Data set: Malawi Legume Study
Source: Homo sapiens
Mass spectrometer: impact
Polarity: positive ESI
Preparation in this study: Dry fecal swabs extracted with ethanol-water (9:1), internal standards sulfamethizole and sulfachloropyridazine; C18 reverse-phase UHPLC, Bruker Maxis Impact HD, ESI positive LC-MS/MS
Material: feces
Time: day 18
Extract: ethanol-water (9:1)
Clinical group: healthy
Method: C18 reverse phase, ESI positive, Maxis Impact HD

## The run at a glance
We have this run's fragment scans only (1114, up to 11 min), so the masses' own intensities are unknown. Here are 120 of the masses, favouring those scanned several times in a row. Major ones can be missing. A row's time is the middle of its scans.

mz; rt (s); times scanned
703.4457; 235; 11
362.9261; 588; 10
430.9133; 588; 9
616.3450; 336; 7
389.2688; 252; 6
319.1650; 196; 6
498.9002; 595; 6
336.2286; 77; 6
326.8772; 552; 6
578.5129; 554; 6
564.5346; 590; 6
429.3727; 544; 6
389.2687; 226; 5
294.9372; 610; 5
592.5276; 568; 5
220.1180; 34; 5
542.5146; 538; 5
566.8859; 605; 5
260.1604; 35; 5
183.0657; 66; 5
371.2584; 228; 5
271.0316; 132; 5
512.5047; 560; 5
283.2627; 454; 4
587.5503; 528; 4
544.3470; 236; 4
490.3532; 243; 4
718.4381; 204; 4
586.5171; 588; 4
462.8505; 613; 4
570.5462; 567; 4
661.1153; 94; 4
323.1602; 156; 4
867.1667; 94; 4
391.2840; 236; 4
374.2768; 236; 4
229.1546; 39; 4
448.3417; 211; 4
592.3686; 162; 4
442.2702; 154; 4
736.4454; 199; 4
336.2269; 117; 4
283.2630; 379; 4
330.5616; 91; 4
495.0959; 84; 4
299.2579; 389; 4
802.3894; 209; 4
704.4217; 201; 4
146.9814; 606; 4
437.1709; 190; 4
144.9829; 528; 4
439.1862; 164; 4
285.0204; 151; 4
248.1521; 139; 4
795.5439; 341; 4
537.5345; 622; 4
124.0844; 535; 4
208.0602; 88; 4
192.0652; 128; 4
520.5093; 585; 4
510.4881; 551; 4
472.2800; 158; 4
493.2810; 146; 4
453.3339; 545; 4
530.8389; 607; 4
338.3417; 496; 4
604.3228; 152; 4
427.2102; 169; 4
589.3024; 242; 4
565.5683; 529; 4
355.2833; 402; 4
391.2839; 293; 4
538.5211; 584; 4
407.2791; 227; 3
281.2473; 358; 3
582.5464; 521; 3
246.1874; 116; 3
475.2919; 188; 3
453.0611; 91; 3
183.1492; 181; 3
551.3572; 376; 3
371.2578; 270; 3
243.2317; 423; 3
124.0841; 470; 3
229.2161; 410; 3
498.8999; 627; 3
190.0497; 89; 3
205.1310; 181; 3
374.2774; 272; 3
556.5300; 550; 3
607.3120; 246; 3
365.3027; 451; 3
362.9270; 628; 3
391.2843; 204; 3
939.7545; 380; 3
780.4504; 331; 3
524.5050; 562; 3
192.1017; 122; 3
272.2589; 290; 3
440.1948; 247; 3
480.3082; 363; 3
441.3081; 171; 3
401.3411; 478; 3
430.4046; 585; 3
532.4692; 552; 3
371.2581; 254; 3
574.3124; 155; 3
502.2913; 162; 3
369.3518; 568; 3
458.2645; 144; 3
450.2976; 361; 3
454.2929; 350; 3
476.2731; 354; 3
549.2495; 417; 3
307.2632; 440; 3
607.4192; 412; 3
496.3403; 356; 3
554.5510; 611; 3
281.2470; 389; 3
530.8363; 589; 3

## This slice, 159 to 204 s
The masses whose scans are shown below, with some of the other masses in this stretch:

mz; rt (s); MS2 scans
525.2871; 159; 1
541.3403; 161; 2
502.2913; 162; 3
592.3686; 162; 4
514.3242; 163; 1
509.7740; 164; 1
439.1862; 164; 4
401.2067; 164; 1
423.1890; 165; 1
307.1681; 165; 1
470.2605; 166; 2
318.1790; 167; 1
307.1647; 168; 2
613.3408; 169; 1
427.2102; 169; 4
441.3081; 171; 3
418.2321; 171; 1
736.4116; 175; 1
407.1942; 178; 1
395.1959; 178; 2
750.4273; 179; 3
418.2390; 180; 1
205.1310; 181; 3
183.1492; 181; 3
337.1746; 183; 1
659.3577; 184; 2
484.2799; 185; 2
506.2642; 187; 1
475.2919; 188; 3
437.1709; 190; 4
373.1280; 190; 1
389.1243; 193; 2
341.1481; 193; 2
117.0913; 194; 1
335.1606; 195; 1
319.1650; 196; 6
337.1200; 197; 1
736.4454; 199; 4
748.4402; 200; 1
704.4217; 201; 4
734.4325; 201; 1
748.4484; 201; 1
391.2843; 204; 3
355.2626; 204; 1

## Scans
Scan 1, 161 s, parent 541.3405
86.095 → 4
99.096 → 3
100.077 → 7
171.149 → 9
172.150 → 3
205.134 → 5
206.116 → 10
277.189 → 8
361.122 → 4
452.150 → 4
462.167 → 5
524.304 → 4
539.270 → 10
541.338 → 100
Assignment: Ion formula probably C30H45N4O5+. A better scan would help confirm this.

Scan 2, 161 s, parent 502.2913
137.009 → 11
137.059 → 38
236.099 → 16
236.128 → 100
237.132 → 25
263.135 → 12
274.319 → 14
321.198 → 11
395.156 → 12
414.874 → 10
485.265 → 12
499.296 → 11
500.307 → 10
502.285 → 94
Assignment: Neutral losses: NH3 to 485.265. Candidate ion formulas, none certain: C27H40N3O6+, score 0.38.

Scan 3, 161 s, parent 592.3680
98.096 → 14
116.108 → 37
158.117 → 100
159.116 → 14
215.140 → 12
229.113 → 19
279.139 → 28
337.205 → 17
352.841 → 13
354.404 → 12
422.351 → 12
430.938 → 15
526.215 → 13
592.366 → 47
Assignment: By mass alone: 98.096 C6H12N+.

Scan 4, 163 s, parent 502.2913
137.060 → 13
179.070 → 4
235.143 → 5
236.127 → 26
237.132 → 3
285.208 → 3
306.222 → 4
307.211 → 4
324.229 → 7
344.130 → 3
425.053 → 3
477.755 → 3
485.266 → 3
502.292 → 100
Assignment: Ion formula probably C27H40N3O6+. (p = 0.61).
Annotated peaks:
137.060: C8H9O2+
179.070: C10H11O3+
235.143: C13H19N2O2+
236.127: C13H18NO3+
285.208: C16H29O4+
306.222: C22H28N+ (C5H12N2O6 lost)
307.211: C15H31O6+ (C12H9N3 lost)
324.229: C17H30N3O3+ (C10H10O3 lost)
485.266: C27H37N2O6+ (NH3 lost)
502.292: C27H40N3O6+ precursor

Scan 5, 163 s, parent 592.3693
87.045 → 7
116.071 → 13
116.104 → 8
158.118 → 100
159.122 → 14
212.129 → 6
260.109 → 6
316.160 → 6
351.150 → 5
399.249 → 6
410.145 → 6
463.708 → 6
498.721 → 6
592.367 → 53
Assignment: By mass alone: 116.071 C5H10NO2+, 87.045 C4H7O2+. Candidate ion formulas, none certain: C29H54NO11+, score 0.26.

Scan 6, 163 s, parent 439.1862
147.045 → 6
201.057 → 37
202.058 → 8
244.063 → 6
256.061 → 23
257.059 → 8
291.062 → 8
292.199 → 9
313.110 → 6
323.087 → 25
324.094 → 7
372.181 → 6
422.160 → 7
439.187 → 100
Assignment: Ion formula probably C24H27N2O6+. A better scan would help confirm this. (p = 0.74).
Annotated peaks:
147.045: C9H7O2+
256.061: C14H10NO4+ (C10H17NO2 lost)
291.062: C13H11N2O6+ (C11H16 lost)
372.181: C21H26NO5+ (C3HNO lost)
422.160: C24H24NO6+ (NH3 lost)
439.187: C24H27N2O6+ precursor

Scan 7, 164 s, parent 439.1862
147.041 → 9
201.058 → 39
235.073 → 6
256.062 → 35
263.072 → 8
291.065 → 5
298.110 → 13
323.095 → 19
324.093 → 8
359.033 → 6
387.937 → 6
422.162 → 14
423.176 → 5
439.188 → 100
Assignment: Ion formula probably C24H27N2O6+. A better scan would help confirm this. (p = 0.74).
Annotated peaks:
147.041: C4H7N2O4+
235.073: C11H11N2O4+
256.062: C14H10NO4+ (C10H17NO2 lost)
263.072: C17H11O3+ (C7H16N2O3 lost)
291.065: C18H11O4+ (C6H16N2O2 lost)
298.110: C17H16NO4+ (C7H11NO2 lost)
422.162: C24H24NO6+ (NH3 lost)
439.188: C24H27N2O6+ precursor

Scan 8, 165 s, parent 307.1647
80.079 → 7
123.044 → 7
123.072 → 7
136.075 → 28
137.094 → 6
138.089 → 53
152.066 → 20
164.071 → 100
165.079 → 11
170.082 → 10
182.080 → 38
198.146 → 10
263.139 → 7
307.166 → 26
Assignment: C16H23N2O4+; most likely C16H22N2O4 as [M+H]+. No structure assigned. A better scan would help confirm this. (p = 0.74).
Annotated peaks:
123.044: C7H7O2+ (C9H16N2O2 lost)
136.075: C8H10NO+ (C8H13NO3 lost)
164.071: C9H10NO2+ (C7H13NO2 lost)
170.082: C8H12NO3+ (C8H11NO lost)
182.080: C9H12NO3+ (C7H11NO lost)
263.139: C14H19N2O3+ (C2H4O lost)
307.166: C16H23N2O4+ precursor

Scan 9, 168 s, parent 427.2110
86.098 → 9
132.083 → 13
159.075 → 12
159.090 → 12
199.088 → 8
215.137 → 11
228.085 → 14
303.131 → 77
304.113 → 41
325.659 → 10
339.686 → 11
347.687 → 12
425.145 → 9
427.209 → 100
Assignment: By mass alone: 86.098 C5H12N+.

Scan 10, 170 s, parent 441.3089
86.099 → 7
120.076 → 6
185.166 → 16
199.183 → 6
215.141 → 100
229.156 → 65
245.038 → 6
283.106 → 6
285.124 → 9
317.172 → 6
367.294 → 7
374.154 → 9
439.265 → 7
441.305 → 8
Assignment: Ion formula probably C22H41N4O5+. A better scan would help confirm this. (p = 0.51).
Annotated peaks:
120.076: C3H10N3O2+
185.166: C10H21N2O+
215.141: C10H19N2O3+
229.156: C11H21N2O3+
441.305: C22H41N4O5+ precursor

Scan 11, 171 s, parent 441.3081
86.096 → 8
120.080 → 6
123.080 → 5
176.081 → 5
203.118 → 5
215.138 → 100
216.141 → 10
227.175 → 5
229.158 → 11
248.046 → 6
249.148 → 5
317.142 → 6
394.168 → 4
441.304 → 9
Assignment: Ion formula probably C22H41N4O5+. A better scan would help confirm this. (p = 0.60).
Annotated peaks:
86.096: C5H12N+
120.080: C8H10N+
123.080: C8H11O+
176.081: C9H10N3O+
203.118: C12H15N2O+
215.138: C10H19N2O3+
227.175: C12H23N2O2+
229.158: C16H21O+
249.148: C15H21O3+ (C7H20N4O2 lost)
441.304: C22H41N4O5+ precursor

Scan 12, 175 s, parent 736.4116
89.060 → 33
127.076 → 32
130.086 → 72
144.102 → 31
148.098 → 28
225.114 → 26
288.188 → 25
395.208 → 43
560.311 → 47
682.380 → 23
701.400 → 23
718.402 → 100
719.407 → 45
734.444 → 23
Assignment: Neutral losses: H2O to 718.402, 3 H2O to 682.380. Candidate ion formulas, none certain: C35H62NO15+, score 0.79. If right, neutral C35H61NO15, [M+H]+. If C35H62NO15+: assigned ions: 718.402 C35H60NO14+, 682.380 C35H56NO12+, 560.311 C27H46NO11+, 395.208 C21H31O7+, 225.114 C12H17O4+, 148.098 C6H14NO3+, 144.102 C7H14NO2+, 130.086 C6H12NO2+, 127.076 C7H11O2+, 89.060 C4H9O2+.

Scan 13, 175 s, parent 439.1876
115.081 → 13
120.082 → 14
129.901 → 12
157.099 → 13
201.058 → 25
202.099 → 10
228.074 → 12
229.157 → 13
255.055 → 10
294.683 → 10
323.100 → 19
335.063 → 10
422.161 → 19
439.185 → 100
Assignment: Ion formula probably C24H27N2O6+. A better scan would help confirm this.

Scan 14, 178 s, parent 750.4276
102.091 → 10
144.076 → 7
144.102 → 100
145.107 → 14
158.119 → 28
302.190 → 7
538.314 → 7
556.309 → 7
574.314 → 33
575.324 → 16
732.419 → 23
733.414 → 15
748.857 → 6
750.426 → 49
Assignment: Neutral losses: H2O to 732.419. By mass alone: 158.119 C8H16NO2+, 144.076 C5H10N3O2+.

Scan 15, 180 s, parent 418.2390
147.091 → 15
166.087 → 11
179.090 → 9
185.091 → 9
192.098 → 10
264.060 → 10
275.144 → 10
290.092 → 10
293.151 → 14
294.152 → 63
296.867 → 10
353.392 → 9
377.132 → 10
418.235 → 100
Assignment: Ion formula probably C23H28N7O+. A better scan would help confirm this.

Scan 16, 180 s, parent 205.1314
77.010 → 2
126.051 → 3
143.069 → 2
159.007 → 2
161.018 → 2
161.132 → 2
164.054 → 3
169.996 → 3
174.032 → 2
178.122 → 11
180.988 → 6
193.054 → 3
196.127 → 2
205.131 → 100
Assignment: Composition C10H18N2NaO+; not identified further. A better scan would help confirm this.

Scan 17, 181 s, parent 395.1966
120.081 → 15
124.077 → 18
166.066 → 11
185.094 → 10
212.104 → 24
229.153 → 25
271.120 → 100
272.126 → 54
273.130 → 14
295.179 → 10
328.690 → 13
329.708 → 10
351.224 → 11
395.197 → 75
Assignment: Ion formula probably C23H27N2O4+. (p = 0.57).
Annotated peaks:
120.081: C8H10N+
166.066: C12H8N+
185.094: C8H13N2O3+
229.153: C11H21N2O3+ (C12H6O lost)
295.179: C19H23N2O+ (C4H4O3 lost)
395.197: C23H27N2O4+ precursor

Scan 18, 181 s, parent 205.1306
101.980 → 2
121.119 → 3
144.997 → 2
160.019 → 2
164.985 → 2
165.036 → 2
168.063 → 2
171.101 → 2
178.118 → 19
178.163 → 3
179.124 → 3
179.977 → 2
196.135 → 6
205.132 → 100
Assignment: Composition C10H18N2NaO+; not identified further. A better scan would help confirm this.

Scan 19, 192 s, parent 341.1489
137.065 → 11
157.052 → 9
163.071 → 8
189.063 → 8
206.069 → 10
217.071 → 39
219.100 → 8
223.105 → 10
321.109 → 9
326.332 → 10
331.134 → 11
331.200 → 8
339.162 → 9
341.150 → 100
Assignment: Ion formula probably C17H22N2NaO4+. A better scan would help confirm this.

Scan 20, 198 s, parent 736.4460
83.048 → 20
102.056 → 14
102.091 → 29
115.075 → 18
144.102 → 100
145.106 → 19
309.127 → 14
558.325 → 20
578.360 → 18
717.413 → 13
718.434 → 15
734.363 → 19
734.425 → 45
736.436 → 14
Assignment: Neutral losses: H2O to 718.434.

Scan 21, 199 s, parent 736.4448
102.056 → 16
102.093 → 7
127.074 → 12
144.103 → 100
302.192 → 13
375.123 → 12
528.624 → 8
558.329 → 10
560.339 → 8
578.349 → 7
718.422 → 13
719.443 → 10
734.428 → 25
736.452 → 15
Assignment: By mass alone: 102.093 C5H12NO+, 102.056 C4H8NO2+.

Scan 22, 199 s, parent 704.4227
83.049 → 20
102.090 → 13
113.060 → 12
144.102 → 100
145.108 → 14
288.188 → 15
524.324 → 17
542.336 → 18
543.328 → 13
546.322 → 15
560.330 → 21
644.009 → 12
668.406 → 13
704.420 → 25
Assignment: Ion formula probably C35H62NO13+. (p = 0.59).
Annotated peaks:
83.049: C5H7O+
102.090: C5H12NO+
113.060: C6H9O2+
144.102: C7H14NO2+
524.324: C28H46NO8+ (C7H16O5 lost)
542.336: C28H48NO9+ (C7H14O4 lost)
543.328: C32H47O7+
560.330: C24H50NO13+ (C11H12 lost)
704.420: C35H62NO13+ precursor

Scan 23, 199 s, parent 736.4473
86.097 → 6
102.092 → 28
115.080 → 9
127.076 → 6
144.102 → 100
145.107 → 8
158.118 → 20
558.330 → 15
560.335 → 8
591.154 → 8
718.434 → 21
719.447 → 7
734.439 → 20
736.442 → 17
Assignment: Ion formula probably C36H66NO14+. Another ion of the same compound would help confirm this. (p = 0.56).
Annotated peaks:
86.097: C5H12N+
102.092: C5H12NO+
127.076: C7H11O2+
144.102: C7H14NO2+
158.118: C8H16NO2+
558.330: C28H48NO10+ (C8H18O4 lost)
718.434: C36H64NO13+ (H2O lost)

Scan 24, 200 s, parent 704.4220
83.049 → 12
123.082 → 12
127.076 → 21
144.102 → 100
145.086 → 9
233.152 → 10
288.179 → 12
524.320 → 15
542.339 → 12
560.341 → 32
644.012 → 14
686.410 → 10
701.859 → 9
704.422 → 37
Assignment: Ion formula probably C35H62NO13+. (p = 0.89).
Annotated peaks:
83.049: C5H7O+
127.076: C7H11O2+
144.102: C7H14NO2+
145.086: C7H13O3+
233.152: C15H21O2+
288.179: C14H26NO5+
524.320: C28H46NO8+ (C7H16O5 lost)
560.341: C28H50NO10+ (C7H12O3 lost)
686.410: C35H60NO12+ (H2O lost)
704.422: C35H62NO13+ precursor

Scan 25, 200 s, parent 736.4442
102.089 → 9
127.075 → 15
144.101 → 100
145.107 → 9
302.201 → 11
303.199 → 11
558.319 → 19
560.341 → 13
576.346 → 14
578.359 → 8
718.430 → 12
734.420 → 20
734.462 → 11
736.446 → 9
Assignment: Neutral losses: H2O to 718.430.

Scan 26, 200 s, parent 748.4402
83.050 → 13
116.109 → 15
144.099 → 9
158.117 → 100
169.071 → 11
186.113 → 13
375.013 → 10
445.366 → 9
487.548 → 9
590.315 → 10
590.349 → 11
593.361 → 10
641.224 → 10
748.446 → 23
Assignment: By mass alone: 83.050 C5H7O+. Candidate ion formulas, none certain: C44H62NO9+, score 0.10.

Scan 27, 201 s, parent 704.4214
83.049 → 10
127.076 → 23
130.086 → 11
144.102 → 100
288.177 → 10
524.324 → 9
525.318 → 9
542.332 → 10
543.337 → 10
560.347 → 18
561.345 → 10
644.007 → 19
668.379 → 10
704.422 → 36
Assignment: Ion formula probably C35H62NO13+. (p = 0.81).
Annotated peaks:
83.049: C5H7O+
127.076: C7H11O2+
130.086: C6H12NO2+
144.102: C7H14NO2+
524.324: C28H46NO8+ (C7H16O5 lost)
525.318: C32H45O6+
542.332: C28H48NO9+ (C7H14O4 lost)
543.337: C25H51O12+ (C10H11NO lost)
560.347: C28H50NO10+ (C7H12O3 lost)
704.422: C35H62NO13+ precursor

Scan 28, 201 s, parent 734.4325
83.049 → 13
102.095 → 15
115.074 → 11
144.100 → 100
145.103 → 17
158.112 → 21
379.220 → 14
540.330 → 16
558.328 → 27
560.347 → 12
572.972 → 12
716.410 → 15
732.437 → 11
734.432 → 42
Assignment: Ion formula probably C36H64NO14+. Much of the strong signal is not assigned to this ion.

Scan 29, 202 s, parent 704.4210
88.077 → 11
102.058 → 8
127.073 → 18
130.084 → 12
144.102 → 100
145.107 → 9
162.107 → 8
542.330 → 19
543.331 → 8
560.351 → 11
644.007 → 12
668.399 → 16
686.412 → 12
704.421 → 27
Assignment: Ion formula probably C35H62NO13+. (p = 0.57).
Annotated peaks:
88.077: C4H10NO+
144.102: C7H14NO2+
542.330: C28H48NO9+ (C7H14O4 lost)
543.331: C32H47O7+
668.399: C35H58NO11+ (2 H2O lost)
686.412: C35H60NO12+ (H2O lost)
704.421: C35H62NO13+ precursor

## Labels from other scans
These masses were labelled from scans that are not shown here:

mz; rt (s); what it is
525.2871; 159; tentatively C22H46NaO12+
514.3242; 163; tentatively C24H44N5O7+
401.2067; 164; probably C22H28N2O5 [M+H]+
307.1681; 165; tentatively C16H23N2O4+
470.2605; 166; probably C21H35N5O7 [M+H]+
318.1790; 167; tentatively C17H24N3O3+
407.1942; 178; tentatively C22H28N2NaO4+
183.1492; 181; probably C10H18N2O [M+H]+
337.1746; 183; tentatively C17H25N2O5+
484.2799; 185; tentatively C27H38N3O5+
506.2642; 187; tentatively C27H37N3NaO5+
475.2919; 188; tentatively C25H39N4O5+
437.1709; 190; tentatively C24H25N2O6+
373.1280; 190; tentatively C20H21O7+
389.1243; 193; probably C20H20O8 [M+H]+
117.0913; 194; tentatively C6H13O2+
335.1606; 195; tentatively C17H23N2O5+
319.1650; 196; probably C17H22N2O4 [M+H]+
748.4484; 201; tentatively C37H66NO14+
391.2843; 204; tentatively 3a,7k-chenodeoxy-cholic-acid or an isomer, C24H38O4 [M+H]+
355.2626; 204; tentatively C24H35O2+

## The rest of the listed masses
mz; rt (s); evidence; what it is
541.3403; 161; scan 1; tentatively C30H45N4O5+
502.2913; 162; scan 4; tentatively C27H40N3O6+
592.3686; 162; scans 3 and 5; no label
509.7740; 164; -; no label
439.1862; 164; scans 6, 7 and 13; tentatively C24H27N2O6+
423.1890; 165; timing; probably [M+Na]+ of the molecule that gives 401.2067 (C22H28N2O5)
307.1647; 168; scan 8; probably C16H22N2O4 [M+H]+
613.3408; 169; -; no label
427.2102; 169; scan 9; no label
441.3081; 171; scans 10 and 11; tentatively C22H41N4O5+
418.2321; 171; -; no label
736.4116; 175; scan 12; no label
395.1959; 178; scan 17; tentatively C23H27N2O4+
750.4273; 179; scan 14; no label
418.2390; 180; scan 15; tentatively C23H28N7O+
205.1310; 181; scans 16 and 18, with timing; probably [M+Na]+ of the molecule that gives 183.1492 (C10H18N2O)
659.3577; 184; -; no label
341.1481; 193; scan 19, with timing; probably [M+Na]+ of the molecule that gives 319.1650 (C17H22N2O4)
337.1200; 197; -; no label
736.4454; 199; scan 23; tentatively C36H66NO14+
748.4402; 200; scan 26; no label
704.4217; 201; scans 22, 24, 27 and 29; tentatively C35H62NO13+
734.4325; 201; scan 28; tentatively C36H64NO14+ (the spectrum may be mixed)

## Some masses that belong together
- At 164 s, 2 masses probably come from one molecule, C22H28N2O5: 401.2067 [M+H]+ and 423.1890 [M+Na]+.
- At 181 s, 2 masses probably come from one molecule, C10H18N2O: 183.1492 [M+H]+ and 205.1310 [M+Na]+.
- At 196 s, 2 masses probably come from one molecule, C17H22N2O4: 319.1650 [M+H]+ and 341.1481 [M+Na]+.